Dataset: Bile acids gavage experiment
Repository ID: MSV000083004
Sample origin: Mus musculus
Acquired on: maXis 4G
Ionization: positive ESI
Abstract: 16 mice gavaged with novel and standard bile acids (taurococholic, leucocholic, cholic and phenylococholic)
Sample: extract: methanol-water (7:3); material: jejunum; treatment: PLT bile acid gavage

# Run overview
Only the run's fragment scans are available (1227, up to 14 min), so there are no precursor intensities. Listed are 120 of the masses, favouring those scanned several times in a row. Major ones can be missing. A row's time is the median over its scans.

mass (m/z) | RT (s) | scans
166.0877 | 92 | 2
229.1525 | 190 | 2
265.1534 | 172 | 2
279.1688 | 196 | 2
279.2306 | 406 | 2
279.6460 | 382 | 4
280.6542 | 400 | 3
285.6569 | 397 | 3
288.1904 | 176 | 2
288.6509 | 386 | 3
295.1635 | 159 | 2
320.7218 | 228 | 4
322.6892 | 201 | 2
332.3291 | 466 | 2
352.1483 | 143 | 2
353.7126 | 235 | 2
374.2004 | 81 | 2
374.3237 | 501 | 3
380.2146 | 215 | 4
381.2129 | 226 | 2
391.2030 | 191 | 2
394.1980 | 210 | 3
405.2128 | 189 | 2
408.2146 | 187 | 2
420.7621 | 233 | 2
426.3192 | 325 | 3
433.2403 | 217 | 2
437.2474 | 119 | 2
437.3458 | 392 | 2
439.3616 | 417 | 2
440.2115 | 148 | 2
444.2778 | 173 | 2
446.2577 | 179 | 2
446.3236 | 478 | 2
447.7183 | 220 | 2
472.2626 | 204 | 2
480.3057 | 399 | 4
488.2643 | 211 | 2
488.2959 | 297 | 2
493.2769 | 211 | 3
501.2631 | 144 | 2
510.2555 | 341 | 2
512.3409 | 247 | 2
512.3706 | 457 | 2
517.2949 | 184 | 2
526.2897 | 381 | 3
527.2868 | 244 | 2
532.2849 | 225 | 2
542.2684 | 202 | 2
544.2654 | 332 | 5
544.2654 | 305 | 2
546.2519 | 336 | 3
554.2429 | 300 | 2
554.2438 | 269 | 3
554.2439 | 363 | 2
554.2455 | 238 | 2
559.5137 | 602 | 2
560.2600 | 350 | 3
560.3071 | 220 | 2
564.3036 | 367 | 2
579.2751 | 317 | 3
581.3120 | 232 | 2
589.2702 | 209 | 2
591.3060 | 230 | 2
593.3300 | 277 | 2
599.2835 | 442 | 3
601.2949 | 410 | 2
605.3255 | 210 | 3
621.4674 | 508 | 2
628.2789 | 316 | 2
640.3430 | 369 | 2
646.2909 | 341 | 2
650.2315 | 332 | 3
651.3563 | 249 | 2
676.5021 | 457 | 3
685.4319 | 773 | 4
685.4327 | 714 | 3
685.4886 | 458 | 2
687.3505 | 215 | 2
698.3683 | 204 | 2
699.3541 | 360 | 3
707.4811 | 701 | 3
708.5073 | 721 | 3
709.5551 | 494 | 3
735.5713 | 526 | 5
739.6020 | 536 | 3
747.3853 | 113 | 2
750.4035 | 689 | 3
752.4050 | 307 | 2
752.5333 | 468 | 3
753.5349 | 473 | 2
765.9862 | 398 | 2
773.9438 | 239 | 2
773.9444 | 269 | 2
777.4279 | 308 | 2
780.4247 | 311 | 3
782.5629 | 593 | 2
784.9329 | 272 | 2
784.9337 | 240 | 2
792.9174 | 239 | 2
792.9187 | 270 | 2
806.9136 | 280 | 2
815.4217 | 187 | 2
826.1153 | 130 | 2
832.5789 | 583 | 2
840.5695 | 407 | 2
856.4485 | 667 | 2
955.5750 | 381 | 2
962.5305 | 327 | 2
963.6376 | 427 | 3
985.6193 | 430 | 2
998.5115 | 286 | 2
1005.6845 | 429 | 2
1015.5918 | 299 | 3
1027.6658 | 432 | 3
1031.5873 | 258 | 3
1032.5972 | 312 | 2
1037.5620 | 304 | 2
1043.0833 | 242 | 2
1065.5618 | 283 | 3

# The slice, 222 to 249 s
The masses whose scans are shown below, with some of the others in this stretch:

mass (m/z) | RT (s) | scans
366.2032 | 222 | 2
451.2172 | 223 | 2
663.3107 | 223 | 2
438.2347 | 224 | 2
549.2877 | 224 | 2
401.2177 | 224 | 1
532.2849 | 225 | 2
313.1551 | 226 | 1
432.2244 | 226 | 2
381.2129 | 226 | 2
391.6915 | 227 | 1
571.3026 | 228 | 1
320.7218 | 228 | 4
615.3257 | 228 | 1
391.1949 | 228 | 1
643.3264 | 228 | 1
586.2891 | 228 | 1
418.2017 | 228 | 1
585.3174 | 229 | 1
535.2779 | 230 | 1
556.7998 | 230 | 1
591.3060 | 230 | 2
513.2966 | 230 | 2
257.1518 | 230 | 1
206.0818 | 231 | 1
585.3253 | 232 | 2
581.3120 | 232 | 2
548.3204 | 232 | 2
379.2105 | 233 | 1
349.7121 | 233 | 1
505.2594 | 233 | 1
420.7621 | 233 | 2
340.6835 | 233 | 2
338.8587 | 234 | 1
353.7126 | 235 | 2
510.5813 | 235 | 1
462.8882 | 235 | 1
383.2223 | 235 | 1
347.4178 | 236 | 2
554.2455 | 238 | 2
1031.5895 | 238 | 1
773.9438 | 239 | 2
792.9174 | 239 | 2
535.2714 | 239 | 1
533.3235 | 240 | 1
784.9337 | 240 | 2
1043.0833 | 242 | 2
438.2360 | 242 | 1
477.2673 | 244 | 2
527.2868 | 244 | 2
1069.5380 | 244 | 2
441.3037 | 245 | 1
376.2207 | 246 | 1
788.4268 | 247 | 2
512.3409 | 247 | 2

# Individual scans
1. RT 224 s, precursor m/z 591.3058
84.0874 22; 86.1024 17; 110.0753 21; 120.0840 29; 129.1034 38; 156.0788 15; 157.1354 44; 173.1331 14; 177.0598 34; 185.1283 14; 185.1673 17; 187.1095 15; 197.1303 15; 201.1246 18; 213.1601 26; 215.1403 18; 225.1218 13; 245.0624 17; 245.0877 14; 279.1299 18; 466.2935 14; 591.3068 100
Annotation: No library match. Formula: undetermined. Small ions: 173.1331 C13H17+, 129.1034 C6H13N2O+.

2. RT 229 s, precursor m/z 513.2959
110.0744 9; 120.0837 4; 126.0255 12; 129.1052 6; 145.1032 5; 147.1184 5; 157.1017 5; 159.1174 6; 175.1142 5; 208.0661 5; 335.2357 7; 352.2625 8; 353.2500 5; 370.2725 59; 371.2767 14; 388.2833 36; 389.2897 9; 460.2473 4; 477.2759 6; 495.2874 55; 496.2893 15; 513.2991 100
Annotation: Best ion formula, uncertain: C26H45N2O6S+.
Peaks:
m/z 120.0837 C5H14NS+
m/z 126.0255 C5H6N2S+•
m/z 157.1017 C12H13+
m/z 159.1174 C12H15+
m/z 495.2874 C26H43N2O5S+ loss of H2O
m/z 513.2991 precursor

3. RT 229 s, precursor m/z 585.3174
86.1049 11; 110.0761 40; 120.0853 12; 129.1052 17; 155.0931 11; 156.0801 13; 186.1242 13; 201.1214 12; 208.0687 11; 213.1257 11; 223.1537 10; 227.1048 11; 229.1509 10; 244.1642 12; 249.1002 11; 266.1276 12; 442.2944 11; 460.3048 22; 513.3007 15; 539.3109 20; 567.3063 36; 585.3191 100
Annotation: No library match. Formula: undetermined.

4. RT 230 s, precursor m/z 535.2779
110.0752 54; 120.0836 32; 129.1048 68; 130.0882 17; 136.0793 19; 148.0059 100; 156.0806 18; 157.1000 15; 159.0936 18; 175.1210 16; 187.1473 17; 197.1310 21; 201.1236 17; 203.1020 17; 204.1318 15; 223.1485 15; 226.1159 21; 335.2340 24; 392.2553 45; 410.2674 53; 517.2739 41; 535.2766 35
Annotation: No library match. Formula: undetermined. Neutral losses: H2O to 517.2739. Small ions: 156.0806 C11H10N+.

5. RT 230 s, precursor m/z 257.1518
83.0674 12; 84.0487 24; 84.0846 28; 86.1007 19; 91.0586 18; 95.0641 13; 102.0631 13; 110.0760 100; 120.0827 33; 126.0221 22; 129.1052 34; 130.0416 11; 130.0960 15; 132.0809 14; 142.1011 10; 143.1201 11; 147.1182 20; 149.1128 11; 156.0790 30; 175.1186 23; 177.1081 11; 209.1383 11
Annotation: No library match. Formula: undetermined. Small ions: 147.1182 C11H15+.

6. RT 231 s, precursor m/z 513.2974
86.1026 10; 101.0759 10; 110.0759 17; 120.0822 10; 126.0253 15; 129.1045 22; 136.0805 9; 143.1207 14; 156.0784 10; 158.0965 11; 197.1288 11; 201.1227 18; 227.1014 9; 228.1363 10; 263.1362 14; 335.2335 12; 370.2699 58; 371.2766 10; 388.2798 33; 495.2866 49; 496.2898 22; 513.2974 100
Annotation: Best ion formula, uncertain: C26H45N2O6S+.
Peaks:
m/z 126.0253 C5H6N2S+•
m/z 158.0965 C11H12N+
m/z 197.1288 C10H17N2O2+
m/z 201.1227 C9H17N2O3+
m/z 335.2335 C19H31N2O3+ loss of C7H14O3S
m/z 370.2699 C25H38S+•
m/z 371.2766 C25H39S+ loss of CH6N2O6
m/z 388.2798 C25H40OS+•
m/z 513.2974 precursor

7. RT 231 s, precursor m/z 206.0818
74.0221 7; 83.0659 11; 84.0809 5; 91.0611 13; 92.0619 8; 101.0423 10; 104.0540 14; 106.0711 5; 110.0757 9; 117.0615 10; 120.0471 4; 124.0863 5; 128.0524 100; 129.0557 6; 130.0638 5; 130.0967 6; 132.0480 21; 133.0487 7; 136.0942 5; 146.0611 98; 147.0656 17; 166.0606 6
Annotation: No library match. Formula: undetermined. Neutral losses: C2H4O2 to 146.0611. Small ions: 84.0809 C5H10N+.

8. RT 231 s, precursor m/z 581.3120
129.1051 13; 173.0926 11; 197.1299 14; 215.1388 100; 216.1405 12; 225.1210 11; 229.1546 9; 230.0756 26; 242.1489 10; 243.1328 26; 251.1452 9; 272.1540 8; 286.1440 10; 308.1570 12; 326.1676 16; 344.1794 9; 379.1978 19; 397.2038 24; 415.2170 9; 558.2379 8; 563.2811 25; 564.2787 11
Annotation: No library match. Formula: undetermined.

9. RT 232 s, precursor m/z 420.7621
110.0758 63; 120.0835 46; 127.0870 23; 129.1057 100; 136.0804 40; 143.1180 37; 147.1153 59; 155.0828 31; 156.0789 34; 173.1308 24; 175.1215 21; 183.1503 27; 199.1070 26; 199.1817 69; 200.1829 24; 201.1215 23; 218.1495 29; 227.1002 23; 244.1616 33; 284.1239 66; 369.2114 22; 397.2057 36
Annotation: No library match. Formula: undetermined.

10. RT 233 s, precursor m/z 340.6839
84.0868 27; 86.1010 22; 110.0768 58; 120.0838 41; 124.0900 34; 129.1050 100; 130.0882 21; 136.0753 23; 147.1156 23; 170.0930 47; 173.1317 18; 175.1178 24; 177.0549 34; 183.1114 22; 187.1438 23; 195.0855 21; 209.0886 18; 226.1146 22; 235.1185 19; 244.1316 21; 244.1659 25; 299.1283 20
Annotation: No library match. Formula: undetermined.

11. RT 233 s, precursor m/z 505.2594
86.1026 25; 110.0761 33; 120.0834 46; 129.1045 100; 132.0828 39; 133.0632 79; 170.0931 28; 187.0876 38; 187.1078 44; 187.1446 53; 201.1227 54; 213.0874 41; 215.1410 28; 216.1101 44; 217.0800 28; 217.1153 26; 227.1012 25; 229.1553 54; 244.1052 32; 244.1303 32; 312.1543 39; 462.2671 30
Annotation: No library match. Formula: undetermined.

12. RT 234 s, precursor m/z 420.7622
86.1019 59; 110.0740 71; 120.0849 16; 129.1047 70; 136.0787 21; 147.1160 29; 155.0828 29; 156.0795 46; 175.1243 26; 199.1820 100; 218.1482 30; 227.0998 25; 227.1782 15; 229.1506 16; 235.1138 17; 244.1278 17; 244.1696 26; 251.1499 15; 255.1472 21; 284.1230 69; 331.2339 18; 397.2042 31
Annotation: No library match. Formula: undetermined.

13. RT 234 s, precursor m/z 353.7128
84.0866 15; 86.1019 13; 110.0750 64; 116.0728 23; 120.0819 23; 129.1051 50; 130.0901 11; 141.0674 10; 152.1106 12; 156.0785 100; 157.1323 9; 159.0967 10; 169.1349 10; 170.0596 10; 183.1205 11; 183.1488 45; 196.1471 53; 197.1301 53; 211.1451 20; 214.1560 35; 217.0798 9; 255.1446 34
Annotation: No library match. Formula: undetermined. Small ions: 120.0819 C8H10N+.

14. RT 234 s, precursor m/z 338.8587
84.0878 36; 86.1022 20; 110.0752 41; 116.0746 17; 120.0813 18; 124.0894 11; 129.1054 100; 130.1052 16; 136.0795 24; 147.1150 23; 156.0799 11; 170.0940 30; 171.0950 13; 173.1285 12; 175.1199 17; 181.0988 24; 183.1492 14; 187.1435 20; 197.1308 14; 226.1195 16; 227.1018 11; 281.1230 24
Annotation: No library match. Formula: undetermined. Small ions: 120.0813 C8H10N+.

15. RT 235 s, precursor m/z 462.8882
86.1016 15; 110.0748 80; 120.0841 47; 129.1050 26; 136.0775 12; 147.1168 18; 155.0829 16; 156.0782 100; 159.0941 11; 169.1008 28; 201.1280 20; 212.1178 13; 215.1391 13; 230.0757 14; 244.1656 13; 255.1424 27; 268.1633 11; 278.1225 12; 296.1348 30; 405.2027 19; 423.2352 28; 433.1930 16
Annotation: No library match. Formula: undetermined. Small ions: 147.1168 C11H15+.

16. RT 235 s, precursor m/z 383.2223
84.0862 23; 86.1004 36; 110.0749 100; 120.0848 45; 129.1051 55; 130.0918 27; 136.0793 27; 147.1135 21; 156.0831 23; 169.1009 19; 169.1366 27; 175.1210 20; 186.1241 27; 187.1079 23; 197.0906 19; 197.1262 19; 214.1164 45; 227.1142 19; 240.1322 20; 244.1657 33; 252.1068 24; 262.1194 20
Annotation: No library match. Formula: undetermined. Small ions: 169.1009 C13H13+.

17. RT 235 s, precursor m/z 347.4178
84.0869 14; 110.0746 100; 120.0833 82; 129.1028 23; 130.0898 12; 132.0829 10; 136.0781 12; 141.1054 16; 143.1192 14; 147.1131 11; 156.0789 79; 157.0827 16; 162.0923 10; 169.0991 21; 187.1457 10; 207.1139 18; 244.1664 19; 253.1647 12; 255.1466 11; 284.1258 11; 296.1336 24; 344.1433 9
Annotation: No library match. Formula: undetermined. Small ions: 147.1131 C6H15N2O2+, 143.1192 C7H15N2O+, 129.1028 C6H13N2O+.

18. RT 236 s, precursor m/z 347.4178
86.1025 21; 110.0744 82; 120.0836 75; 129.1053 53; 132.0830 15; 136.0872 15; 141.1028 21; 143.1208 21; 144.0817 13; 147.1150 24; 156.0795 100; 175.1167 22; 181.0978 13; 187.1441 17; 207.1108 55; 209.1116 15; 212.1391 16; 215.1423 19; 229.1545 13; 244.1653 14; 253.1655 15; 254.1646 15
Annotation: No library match. Formula: undetermined. Small ions: 144.0817 C10H10N+, 141.1028 C7H13N2O+.

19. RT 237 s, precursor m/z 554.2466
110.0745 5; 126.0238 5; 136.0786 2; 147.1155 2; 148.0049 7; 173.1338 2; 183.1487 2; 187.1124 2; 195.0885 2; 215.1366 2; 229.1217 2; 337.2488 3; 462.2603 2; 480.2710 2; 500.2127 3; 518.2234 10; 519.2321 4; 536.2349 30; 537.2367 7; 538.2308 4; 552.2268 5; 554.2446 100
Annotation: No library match. Tentative formulas, best first: C27H35F3N3O6+ 0.11. Small ions: 173.1338 C13H17+.

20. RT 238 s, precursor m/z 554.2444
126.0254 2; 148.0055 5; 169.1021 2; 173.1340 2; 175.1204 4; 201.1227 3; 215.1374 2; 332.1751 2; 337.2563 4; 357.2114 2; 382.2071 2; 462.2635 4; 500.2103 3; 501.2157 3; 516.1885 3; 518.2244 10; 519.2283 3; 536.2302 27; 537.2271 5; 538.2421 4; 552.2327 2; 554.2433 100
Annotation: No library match. Formula: undetermined. Small ions: 173.1340 C13H17+, 169.1021 C13H13+.

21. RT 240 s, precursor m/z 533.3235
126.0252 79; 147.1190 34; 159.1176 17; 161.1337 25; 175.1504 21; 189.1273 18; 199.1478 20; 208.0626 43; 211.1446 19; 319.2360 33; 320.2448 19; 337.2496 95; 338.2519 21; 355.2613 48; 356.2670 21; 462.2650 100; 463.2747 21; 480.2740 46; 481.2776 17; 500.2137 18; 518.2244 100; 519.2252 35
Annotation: Likely formula C26H45NO7S ([M+NH4]+, ion C26H49N2O7S+).
Peaks:
m/z 126.0252 C5H6N2S+•
m/z 159.1176 C12H15+
m/z 161.1337 C12H17+
m/z 189.1273 C13H17O+
m/z 199.1478 C15H19+
m/z 208.0626 C13H8N2O+•
m/z 211.1446 C11H19N2O2+
m/z 320.2448 C16H34NO5+
m/z 337.2496 C19H33N2O3+ loss of C7H16O4S
m/z 355.2613 C19H35N2O4+ loss of C7H14O3S
m/z 463.2747 C23H43O7S+ loss of C3H6N2

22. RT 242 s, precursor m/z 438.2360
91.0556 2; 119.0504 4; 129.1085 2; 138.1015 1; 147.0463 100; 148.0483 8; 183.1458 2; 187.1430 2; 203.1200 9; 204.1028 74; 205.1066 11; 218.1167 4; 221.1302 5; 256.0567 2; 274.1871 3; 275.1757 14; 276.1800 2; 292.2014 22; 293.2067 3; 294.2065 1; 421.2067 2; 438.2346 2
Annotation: Likely Dicoumaroyl Spermidine, O=C(C=Cc1ccc(O)cc1)NCCCCNCCCNC(=O)C=Cc1ccc(O)cc1 (C25H31N3O4, [M+H]+).

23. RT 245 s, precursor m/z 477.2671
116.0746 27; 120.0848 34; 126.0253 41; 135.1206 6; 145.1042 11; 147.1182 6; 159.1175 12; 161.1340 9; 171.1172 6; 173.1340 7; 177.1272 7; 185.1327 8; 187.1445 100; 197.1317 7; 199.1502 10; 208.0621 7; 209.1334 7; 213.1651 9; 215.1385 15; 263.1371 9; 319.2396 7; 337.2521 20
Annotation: Likely formula C24H36N4O6 ([M+H]+, ion C24H37N4O6+).
Peaks:
m/z 147.1182 C11H15+
m/z 159.1175 C12H15+
m/z 171.1172 C13H15+
m/z 173.1340 C13H17+
m/z 177.1272 C12H17O+
m/z 185.1327 C14H17+
m/z 187.1445 C9H19N2O2+
m/z 208.0621 C10H10NO4+
m/z 209.1334 C16H17+
m/z 213.1651 C16H21+
m/z 215.1385 C10H19N2O3+
m/z 319.2396 C19H31N2O2+ loss of C5H6N2O4
m/z 337.2521 C22H31N3+•
Ranked candidates for C24H36N4O6 [M+H]+:
CC(C)CC(NC(=O)C(N)C(C)O)C(=O)NC(Cc1ccccc1)C(=O)N1CCCC1C(=O)O (in silico), p=0.07
CCC(C)C(NC(=O)C(N)C(C)O)C(=O)NC(Cc1ccccc1)C(=O)N1CCCC1C(=O)O (in silico), p=0.06
other, p=0.87

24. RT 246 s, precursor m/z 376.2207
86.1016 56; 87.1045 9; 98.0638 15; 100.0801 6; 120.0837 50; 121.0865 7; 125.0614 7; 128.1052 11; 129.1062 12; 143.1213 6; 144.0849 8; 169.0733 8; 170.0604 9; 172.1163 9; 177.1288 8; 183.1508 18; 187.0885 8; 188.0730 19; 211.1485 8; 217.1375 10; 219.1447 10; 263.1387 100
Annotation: Likely formula C20H29N3O4 ([M+H]+, ion C20H30N3O4+). Some main peaks are unassigned, so the spectrum may be mixed.

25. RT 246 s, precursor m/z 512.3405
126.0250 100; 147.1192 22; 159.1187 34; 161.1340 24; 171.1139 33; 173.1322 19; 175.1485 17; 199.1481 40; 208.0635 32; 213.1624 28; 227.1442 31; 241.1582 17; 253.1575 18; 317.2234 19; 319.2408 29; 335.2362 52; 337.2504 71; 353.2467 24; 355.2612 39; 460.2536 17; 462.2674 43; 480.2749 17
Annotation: Likely formula C25H45N5O6 ([M+H]+, ion C25H46N5O6+). This scan alone may not settle the call.
Peaks:
m/z 171.1139 C8H15N2O2+
m/z 173.1322 C13H17+
m/z 175.1485 C13H19+
m/z 199.1481 C15H19+
m/z 227.1442 C16H19O+
m/z 253.1575 C16H19N3+•
m/z 317.2234 C19H29N2O2+ loss of C6H17N3O4
m/z 319.2408 C19H31N2O2+ loss of C6H15N3O4
m/z 337.2504 C19H33N2O3+ loss of C6H13N3O3
m/z 355.2612 C19H35N2O4+ loss of C6H11N3O2

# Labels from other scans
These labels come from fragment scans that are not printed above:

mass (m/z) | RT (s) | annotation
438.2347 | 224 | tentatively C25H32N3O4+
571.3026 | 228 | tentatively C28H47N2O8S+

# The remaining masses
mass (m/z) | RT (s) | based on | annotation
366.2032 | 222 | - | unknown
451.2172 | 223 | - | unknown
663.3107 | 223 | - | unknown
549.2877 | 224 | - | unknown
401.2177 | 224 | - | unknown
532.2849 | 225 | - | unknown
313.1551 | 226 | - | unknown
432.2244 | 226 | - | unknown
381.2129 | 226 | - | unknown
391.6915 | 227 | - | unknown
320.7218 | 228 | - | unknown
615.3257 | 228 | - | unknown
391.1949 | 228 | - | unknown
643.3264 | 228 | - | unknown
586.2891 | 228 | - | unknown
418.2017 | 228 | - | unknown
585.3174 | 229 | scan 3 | unknown
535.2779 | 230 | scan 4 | unknown
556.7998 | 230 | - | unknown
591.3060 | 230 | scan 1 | unknown
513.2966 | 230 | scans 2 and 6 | tentatively C26H45N2O6S+
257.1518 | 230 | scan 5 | unknown
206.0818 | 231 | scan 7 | unknown
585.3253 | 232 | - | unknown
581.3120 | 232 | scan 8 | unknown
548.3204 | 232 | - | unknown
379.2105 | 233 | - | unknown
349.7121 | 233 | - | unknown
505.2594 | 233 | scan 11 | unknown
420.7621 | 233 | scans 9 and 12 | unknown
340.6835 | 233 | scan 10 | unknown
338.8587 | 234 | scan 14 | unknown
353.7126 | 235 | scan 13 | unknown
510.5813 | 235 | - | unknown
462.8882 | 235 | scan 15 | unknown
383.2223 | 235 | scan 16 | unknown
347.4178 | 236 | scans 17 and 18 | unknown
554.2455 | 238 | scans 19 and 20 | unknown
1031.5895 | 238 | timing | probably [2M+H]+ of the molecule that gives 533.3235 (C26H45NO7S)
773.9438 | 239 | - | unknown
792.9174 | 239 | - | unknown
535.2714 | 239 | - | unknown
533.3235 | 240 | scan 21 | probably C26H45NO7S [M+NH4]+
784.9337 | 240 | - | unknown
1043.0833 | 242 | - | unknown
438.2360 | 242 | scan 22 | likely Dicoumaroyl Spermidine, C25H31N3O4 [M+H]+
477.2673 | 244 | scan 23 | probably C24H36N4O6 [M+H]+
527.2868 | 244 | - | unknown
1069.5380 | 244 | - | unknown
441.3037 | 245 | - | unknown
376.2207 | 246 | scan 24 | probably C20H29N3O4 [M+H]+ (the spectrum may be mixed)
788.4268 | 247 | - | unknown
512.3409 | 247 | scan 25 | probably C25H45N5O6 [M+H]+

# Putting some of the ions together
- At 240 s, 2 masses probably come from one molecule, C26H45NO7S: 533.3235 [M+NH4]+ and 1031.5895 [2M+H]+.